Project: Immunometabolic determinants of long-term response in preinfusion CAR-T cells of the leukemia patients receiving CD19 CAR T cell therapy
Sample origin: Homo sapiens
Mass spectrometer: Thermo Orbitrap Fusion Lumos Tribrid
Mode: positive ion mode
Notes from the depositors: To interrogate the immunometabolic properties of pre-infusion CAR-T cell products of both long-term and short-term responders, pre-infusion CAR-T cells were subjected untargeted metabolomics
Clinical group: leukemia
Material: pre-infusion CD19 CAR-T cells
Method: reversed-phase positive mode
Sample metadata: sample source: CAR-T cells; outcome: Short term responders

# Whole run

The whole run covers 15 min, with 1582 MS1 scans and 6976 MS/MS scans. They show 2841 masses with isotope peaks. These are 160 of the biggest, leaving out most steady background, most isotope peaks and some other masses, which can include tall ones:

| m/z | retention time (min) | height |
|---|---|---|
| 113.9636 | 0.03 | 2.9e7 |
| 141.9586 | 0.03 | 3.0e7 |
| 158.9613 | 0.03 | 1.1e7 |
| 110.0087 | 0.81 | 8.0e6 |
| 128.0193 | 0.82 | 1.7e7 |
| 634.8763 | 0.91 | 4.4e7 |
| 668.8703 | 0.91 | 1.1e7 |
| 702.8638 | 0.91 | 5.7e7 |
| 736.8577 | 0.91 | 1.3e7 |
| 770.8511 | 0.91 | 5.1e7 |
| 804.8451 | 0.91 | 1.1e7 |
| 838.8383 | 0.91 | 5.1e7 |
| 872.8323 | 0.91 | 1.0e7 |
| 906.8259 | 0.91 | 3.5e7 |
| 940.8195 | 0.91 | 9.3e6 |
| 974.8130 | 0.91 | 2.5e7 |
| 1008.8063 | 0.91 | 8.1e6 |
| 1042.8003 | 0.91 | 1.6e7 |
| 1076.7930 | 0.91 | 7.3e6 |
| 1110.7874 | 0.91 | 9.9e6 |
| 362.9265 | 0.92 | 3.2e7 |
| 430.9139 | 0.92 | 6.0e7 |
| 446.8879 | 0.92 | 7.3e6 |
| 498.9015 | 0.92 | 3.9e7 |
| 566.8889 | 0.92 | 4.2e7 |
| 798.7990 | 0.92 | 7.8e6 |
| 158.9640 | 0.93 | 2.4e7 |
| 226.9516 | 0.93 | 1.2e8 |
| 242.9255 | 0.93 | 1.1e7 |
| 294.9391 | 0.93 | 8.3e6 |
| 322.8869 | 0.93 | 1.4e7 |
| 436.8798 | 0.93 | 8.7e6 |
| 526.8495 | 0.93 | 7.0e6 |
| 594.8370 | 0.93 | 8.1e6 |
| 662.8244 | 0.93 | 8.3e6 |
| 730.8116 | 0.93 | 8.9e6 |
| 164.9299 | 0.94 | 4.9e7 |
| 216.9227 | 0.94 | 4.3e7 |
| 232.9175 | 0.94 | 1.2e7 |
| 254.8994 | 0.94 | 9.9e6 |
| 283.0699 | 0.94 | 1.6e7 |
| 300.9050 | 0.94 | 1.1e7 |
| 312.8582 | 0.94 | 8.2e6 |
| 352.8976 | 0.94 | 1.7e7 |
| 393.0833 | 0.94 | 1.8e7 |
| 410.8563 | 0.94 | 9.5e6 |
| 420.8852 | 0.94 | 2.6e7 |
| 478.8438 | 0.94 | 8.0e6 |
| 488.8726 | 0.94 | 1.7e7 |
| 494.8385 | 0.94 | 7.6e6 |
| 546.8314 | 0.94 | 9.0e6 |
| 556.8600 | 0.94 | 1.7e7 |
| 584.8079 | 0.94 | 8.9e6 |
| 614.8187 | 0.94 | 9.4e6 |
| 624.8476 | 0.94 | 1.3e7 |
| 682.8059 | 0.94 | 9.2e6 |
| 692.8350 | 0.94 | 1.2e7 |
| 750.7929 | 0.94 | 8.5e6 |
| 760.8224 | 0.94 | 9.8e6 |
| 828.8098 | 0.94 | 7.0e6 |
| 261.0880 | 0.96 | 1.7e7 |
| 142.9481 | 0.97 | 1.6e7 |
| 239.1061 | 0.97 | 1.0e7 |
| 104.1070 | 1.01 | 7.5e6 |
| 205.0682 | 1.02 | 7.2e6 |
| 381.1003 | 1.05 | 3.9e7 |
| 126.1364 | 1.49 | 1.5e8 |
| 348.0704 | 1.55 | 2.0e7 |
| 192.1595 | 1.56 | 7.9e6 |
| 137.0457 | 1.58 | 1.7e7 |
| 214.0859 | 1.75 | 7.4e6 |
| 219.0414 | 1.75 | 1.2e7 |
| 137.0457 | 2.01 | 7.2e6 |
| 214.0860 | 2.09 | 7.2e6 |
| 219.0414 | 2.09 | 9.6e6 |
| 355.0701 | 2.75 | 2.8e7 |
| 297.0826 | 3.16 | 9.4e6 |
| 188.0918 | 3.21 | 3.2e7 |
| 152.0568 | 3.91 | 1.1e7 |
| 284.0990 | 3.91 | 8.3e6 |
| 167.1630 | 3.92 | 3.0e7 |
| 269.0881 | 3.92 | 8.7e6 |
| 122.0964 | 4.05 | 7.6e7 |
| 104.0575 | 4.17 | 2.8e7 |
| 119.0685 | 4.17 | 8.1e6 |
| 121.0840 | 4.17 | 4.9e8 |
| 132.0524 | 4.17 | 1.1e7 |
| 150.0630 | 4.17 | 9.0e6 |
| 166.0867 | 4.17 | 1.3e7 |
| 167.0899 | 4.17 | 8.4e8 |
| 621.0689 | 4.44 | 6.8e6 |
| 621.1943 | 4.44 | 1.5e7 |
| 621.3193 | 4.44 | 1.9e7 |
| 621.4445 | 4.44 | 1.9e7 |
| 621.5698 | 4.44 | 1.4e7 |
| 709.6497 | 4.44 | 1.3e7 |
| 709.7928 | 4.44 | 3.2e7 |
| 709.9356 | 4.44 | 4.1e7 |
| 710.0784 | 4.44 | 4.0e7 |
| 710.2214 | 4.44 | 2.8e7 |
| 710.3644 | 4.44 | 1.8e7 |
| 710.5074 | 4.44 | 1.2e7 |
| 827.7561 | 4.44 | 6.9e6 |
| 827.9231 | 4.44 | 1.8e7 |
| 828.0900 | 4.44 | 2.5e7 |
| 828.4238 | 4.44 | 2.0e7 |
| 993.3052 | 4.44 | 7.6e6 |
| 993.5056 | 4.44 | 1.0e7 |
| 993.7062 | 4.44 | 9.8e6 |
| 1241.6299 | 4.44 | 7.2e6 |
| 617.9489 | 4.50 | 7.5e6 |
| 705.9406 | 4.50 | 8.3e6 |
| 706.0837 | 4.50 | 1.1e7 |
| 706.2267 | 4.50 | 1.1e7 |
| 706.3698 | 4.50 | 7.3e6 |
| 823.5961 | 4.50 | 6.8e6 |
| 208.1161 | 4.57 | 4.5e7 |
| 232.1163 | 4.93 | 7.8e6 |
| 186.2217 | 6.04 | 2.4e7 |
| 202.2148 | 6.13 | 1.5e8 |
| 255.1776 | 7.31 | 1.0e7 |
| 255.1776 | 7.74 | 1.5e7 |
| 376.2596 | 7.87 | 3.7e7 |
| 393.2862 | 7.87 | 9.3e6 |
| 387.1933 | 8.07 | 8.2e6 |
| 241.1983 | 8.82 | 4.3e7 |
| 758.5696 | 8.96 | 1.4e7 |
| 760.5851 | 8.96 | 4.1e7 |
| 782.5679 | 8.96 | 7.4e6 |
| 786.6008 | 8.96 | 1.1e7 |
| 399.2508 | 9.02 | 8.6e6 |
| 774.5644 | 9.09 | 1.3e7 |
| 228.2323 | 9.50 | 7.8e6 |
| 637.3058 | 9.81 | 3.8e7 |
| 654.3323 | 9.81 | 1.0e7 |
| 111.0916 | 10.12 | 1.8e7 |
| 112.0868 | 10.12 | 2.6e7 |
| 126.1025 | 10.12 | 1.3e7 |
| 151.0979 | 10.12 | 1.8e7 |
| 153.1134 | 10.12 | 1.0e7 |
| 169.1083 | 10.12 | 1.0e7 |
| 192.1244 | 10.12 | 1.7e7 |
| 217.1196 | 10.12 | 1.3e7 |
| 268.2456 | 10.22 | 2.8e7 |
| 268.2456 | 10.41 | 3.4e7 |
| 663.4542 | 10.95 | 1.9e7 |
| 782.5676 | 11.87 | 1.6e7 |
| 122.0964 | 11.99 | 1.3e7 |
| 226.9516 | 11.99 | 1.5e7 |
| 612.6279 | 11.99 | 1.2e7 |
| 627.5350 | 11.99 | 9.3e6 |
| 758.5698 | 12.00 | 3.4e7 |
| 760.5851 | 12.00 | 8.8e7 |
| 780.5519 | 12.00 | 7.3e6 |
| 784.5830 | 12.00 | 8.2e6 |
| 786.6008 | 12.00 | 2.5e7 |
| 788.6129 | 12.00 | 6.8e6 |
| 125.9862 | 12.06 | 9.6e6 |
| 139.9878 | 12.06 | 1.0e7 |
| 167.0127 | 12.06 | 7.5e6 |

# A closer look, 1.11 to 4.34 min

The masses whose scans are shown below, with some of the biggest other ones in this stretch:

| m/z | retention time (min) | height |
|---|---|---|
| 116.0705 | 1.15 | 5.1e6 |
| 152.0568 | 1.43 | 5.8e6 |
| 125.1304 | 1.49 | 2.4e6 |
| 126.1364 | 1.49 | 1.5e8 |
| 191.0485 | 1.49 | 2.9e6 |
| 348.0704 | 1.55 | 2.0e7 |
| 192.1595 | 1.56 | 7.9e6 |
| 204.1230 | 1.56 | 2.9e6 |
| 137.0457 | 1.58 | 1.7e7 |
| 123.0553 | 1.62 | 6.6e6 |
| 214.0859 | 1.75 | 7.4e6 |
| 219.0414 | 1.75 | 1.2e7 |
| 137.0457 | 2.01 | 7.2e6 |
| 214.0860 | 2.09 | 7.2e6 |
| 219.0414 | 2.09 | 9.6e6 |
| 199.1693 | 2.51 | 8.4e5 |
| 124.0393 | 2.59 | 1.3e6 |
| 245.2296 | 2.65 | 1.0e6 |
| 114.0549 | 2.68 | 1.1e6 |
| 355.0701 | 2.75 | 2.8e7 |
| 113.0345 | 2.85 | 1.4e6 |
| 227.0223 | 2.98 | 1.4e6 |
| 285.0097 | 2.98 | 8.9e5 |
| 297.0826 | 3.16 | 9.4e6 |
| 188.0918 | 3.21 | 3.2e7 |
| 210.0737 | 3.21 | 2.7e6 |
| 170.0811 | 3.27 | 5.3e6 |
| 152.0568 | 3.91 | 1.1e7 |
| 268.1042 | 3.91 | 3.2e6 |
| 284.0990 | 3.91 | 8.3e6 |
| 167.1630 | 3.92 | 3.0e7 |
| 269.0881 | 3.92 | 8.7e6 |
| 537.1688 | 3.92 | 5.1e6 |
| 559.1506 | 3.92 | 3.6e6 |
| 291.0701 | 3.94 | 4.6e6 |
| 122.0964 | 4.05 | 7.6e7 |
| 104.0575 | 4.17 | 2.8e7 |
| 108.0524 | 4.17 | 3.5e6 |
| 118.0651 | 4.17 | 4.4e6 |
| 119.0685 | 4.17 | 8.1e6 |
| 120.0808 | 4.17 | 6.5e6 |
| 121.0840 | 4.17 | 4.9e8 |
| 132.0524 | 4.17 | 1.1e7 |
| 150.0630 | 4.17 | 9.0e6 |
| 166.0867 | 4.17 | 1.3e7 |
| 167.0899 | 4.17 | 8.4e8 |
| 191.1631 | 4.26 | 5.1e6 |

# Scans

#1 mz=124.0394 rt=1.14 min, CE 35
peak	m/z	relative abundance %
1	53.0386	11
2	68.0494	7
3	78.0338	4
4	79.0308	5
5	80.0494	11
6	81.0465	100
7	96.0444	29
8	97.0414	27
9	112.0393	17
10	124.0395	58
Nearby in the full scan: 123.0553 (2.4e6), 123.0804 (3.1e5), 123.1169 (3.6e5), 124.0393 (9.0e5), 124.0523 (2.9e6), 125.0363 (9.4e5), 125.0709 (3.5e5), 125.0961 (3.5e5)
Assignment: Fragments: 96.0444 C5H6NO+, 53.0386 C4H5+. C6H6NO2+; most likely C6H5NO2 as [M+H]+. No structure assigned. The spectrum may be mixed.

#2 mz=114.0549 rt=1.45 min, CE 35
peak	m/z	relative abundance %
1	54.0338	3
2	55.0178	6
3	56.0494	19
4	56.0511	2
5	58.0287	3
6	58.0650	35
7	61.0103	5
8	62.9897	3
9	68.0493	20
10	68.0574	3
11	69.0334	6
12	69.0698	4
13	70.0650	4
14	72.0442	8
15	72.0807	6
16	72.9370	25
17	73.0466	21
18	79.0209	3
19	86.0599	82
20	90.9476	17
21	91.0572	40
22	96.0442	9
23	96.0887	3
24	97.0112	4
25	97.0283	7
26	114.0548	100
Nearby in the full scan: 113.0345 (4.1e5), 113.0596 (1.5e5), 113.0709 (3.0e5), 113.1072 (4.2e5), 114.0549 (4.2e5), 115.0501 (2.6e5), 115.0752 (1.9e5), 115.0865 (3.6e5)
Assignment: Fragment formulas: 86.0599 C4H8NO+, 68.0493 C4H6N+, 58.0650 C3H8N+. C5H8NO2+; most likely C5H7NO2 as [M+H]+. No structure assigned. (p = 0.73) The spectrum may be mixed.
Candidates for C5H9NO3 [M+H-H2O]+, with the chance of each:
5-aminolevulinic acid, NCC(=O)CCC(=O)O 7%
Glutamate-1-semialdehyde, NC(C=O)CCC(=O)O 3%
not listed 90%

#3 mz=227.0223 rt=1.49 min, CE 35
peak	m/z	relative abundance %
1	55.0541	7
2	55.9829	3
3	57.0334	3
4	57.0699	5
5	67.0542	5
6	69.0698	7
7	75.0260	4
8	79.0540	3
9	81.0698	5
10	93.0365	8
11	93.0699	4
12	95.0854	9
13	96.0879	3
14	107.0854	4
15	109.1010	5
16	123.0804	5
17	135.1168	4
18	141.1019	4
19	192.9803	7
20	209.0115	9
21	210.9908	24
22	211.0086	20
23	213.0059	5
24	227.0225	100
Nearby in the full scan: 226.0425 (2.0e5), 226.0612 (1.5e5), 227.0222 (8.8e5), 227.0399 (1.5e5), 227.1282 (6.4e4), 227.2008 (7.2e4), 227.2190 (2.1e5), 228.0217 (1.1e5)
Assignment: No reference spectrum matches. No formula scored well. Precursor loses H2O to 209.0115. By mass alone: 79.0540 C6H7+, 69.0698 C5H9+, 67.0542 C5H7+, 57.0699 C4H9+, 55.0541 C4H7+.

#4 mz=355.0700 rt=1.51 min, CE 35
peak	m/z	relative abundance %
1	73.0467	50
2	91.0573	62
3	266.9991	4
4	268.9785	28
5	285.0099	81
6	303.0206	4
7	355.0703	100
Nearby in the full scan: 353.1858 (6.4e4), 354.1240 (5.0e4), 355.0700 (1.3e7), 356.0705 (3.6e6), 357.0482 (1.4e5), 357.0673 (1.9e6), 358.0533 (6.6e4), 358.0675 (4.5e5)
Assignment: Reads as siloxane background ion. (p = 0.95)

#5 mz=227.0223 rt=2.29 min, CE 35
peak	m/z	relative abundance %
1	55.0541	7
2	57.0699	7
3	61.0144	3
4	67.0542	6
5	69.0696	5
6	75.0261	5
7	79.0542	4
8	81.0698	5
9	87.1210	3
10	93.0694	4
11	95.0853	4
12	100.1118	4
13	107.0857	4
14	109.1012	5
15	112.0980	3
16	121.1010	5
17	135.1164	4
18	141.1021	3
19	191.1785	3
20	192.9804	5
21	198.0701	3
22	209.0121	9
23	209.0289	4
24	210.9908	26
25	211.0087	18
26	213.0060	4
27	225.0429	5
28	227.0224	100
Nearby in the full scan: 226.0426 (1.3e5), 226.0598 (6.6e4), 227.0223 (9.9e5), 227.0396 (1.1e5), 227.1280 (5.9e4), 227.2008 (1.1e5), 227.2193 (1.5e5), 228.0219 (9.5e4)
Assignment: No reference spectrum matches. No formula scored well. Precursor loses H2O to 209.0121. By mass alone: 79.0542 C6H7+, 69.0696 C5H9+, 67.0542 C5H7+, 57.0699 C4H9+, 55.0541 C4H7+.

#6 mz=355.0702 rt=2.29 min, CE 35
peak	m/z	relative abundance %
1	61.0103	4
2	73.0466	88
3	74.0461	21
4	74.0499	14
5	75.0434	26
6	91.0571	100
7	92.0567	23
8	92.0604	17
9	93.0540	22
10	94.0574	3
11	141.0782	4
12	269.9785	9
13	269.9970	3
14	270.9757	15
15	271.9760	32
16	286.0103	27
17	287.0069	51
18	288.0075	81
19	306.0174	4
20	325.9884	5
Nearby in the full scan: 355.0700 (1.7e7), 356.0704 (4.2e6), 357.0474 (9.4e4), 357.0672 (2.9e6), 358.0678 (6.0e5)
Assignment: Reads as siloxane background ion. This scan alone may not settle the call. (p = 0.93)

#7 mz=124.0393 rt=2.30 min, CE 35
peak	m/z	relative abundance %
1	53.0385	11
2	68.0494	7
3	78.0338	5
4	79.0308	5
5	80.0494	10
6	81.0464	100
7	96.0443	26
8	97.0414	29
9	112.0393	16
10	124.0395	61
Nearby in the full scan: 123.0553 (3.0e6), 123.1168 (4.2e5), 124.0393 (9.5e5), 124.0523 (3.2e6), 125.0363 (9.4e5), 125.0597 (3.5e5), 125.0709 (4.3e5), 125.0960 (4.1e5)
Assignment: C6H6NO2+; most likely C6H5NO2 as [M+H]+. No structure assigned. The spectrum may be mixed.

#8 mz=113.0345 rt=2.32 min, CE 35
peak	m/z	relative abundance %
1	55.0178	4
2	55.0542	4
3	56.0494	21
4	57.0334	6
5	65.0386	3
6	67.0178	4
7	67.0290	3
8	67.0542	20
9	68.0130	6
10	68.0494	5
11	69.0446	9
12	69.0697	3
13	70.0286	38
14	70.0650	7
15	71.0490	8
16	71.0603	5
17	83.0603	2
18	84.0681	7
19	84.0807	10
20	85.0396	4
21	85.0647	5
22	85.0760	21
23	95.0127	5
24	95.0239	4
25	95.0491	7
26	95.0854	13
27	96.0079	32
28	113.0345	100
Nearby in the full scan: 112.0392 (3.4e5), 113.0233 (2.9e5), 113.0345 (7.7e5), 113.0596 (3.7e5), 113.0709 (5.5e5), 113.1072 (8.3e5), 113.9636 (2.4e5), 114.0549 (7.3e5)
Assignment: Assigned ions: 96.0079 C4H2NO2+, 70.0286 C3H4NO+, 69.0446 C3H5N2+. [M+H]+ of C4H4N2O2; best candidate, uncertain: Uracil, O=c1cc[nH]c(=O)[nH]1. The spectrum may be mixed.

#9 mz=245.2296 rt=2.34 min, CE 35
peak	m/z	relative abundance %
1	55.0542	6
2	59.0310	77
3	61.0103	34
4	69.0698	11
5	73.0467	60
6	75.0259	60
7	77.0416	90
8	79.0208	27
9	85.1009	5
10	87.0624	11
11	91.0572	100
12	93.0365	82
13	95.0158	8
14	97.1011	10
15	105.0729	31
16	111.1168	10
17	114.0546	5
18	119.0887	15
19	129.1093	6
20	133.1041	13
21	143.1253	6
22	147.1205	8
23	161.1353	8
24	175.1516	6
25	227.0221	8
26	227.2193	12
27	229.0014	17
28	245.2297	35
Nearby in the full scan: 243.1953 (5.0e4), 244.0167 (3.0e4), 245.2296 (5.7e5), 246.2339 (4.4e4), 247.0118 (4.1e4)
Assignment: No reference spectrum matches. No formula scored well. Precursor loses H2O to 227.2193. By mass alone: 85.1009 C6H13+.

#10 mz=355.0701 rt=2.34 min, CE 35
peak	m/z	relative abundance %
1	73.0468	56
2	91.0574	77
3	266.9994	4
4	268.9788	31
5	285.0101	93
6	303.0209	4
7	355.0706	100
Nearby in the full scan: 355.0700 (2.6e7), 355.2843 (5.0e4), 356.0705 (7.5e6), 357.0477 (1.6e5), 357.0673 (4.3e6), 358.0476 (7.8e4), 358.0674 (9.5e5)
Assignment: Reads as siloxane background ion. (p = 0.95)

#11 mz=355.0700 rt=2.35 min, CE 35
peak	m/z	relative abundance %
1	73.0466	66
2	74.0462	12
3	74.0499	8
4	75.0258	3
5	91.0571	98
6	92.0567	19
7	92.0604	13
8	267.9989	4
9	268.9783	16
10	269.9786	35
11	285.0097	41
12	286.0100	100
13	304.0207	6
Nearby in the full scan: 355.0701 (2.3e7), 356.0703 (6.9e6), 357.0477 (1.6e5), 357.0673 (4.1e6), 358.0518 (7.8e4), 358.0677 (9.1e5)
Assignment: Reads as siloxane background ion. This scan alone may not settle the call. (p = 0.93)

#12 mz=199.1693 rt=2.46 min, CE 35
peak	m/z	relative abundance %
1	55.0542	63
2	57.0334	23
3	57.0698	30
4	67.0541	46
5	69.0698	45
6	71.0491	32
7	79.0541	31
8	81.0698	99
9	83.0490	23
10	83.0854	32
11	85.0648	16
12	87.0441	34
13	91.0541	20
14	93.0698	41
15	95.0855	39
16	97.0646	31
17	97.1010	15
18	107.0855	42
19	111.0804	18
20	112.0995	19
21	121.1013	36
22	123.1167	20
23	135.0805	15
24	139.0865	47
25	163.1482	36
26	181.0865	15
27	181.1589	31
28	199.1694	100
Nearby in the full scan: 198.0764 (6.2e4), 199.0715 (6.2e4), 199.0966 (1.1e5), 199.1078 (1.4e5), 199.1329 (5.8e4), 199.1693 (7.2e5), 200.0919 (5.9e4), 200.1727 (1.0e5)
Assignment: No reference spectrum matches. No formula scored well. Precursor loses H2O to 181.1589, 2 H2O to 163.1482. By mass alone: 95.0855 C7H11+, 81.0698 C6H9+, 69.0698 C5H9+, 67.0541 C5H7+, 55.0542 C4H7+.

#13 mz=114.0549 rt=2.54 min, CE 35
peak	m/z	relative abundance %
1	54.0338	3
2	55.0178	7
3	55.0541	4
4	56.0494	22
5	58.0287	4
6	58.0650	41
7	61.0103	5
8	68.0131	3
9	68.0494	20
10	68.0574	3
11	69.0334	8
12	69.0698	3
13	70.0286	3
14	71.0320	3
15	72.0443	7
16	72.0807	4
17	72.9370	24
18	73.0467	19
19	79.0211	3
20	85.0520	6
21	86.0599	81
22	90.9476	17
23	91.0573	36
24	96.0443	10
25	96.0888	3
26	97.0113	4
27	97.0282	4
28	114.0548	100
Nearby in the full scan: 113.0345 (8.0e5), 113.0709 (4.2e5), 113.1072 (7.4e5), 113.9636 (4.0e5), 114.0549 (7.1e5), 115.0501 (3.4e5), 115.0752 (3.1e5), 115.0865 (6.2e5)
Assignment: C5H8NO2+; most likely C5H7NO2 as [M+H]+. No structure assigned. (p = 0.72) The spectrum may be mixed.
Candidates for C5H9NO3 [M+H-H2O]+, with the chance of each:
5-aminolevulinic acid, NCC(=O)CCC(=O)O 7%
Glutamate-1-semialdehyde, NC(C=O)CCC(=O)O 3%
not listed 90%

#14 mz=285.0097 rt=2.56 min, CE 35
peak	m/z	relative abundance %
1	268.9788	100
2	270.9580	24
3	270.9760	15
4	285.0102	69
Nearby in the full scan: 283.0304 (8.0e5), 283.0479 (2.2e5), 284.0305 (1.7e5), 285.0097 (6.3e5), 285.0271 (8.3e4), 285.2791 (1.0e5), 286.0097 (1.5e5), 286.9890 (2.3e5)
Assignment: Reads as inorganic or metal-containing ion. (p = 0.80)

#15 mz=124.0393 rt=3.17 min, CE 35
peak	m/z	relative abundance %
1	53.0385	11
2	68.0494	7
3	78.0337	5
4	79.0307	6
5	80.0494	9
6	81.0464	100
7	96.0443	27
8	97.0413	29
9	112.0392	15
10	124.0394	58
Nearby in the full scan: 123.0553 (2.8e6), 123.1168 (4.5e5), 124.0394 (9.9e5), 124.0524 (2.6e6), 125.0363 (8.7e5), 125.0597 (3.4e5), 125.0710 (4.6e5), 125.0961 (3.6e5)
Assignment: C6H6NO2+; most likely C6H5NO2 as [M+H]+. No structure assigned. The spectrum may be mixed.

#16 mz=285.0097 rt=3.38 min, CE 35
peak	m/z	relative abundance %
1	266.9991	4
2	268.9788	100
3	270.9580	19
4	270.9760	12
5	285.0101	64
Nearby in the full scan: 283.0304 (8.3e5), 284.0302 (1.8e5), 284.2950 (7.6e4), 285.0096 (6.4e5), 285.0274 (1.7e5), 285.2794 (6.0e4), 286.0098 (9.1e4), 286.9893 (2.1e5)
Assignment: Reads as inorganic or metal-containing ion. (p = 0.80)

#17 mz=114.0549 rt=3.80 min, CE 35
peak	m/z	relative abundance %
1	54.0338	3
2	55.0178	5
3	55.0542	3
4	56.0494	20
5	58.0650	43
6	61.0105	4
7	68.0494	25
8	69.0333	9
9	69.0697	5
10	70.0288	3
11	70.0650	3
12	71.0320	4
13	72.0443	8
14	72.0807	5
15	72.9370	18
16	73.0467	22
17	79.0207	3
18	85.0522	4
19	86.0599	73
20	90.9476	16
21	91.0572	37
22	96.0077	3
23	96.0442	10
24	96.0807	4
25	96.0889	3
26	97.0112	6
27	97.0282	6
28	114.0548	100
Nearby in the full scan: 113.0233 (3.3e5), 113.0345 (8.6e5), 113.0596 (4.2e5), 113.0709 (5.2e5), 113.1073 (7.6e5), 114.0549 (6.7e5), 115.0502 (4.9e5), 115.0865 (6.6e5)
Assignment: Assigned product ions: 86.0599 C4H8NO+, 58.0650 C3H8N+. C5H8NO2+; most likely C5H7NO2 as [M+H]+. No structure assigned. (p = 0.72).
Candidates for C5H9NO3 [M+H-H2O]+, with the chance of each:
5-aminolevulinic acid, NCC(=O)CCC(=O)O 7%
Glutamate-1-semialdehyde, NC(C=O)CCC(=O)O 3%
not listed 90%

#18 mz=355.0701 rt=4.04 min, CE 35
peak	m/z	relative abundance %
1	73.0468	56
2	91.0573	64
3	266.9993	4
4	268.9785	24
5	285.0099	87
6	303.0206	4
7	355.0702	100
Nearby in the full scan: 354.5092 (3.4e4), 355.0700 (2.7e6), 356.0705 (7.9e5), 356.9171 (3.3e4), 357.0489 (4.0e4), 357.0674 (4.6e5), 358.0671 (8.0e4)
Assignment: Reads as siloxane background ion. (p = 0.95)

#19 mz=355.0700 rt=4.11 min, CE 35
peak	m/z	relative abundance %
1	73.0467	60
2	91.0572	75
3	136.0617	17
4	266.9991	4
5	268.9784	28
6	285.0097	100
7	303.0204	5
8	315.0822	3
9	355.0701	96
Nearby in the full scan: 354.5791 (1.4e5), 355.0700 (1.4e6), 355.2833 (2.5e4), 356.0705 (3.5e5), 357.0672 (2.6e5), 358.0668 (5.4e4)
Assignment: Reads as siloxane background ion. (p = 0.95)

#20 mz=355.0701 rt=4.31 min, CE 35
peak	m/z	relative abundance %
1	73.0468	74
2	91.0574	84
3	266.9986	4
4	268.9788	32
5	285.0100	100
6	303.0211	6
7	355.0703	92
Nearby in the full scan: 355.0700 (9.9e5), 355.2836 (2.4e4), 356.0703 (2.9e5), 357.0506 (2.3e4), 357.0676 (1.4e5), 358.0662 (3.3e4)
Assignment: Reads as siloxane background ion. (p = 0.95)

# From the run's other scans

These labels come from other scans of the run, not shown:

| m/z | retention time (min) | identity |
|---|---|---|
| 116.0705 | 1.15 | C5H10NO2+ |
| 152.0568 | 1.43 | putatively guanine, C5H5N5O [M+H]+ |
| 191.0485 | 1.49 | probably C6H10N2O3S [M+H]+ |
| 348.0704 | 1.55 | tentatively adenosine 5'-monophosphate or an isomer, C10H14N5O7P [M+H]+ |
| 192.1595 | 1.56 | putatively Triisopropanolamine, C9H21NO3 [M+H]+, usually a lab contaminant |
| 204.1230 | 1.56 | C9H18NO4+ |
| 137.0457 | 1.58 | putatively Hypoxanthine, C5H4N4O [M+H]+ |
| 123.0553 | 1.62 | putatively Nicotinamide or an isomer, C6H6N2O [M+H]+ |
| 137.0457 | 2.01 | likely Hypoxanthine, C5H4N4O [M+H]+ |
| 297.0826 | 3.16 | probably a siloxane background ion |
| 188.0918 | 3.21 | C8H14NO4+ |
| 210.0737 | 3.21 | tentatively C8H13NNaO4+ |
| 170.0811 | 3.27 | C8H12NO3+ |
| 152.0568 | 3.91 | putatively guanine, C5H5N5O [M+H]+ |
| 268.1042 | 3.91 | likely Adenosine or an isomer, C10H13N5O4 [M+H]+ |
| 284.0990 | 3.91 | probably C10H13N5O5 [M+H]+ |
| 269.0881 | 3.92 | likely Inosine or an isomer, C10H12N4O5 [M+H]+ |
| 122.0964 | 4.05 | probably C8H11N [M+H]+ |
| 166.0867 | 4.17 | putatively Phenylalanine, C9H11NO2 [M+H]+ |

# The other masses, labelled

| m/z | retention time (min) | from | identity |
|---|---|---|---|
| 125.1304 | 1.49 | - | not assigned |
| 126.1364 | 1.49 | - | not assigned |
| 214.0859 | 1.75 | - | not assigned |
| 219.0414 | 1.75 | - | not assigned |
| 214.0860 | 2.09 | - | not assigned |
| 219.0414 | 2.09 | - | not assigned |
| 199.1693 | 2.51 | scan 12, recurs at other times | not assigned (perhaps background, or a peak's tail) |
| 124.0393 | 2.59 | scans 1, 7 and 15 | probably C6H5NO2 [M+H]+ (the spectrum may be mixed) |
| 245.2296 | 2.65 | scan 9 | not assigned |
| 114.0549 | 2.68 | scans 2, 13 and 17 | probably C5H7NO2 [M+H]+ (the spectrum may be mixed) |
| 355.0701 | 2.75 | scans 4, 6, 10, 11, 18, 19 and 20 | probably a siloxane background ion |
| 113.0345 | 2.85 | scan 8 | tentatively Uracil, C4H4N2O2 [M+H]+ (the spectrum may be mixed) |
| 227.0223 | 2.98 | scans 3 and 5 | not assigned |
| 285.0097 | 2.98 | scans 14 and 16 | probably an inorganic or metal-containing ion |
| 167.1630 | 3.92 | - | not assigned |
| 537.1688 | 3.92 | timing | probably [2M+H]+ of the molecule that gives 269.0881 (likely Inosine or an isomer) |
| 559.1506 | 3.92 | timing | probably [2M+Na]+ of the molecule that gives 269.0881 (likely Inosine or an isomer) |
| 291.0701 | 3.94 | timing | probably [M+Na]+ of the molecule that gives 269.0881 (likely Inosine or an isomer) |
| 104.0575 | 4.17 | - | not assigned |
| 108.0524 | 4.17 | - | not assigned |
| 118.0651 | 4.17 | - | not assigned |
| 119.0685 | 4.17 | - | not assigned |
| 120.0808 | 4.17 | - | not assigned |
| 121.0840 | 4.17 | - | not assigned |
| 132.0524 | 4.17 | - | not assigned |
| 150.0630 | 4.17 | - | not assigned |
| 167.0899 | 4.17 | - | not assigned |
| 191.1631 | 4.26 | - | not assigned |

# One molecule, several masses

- At 3.92 min, 4 masses probably come from one molecule, likely Inosine or an isomer (C10H12N4O5): 269.0881 [M+H]+, 291.0701 [M+Na]+, 537.1688 [2M+H]+ and 559.1506 [2M+Na]+.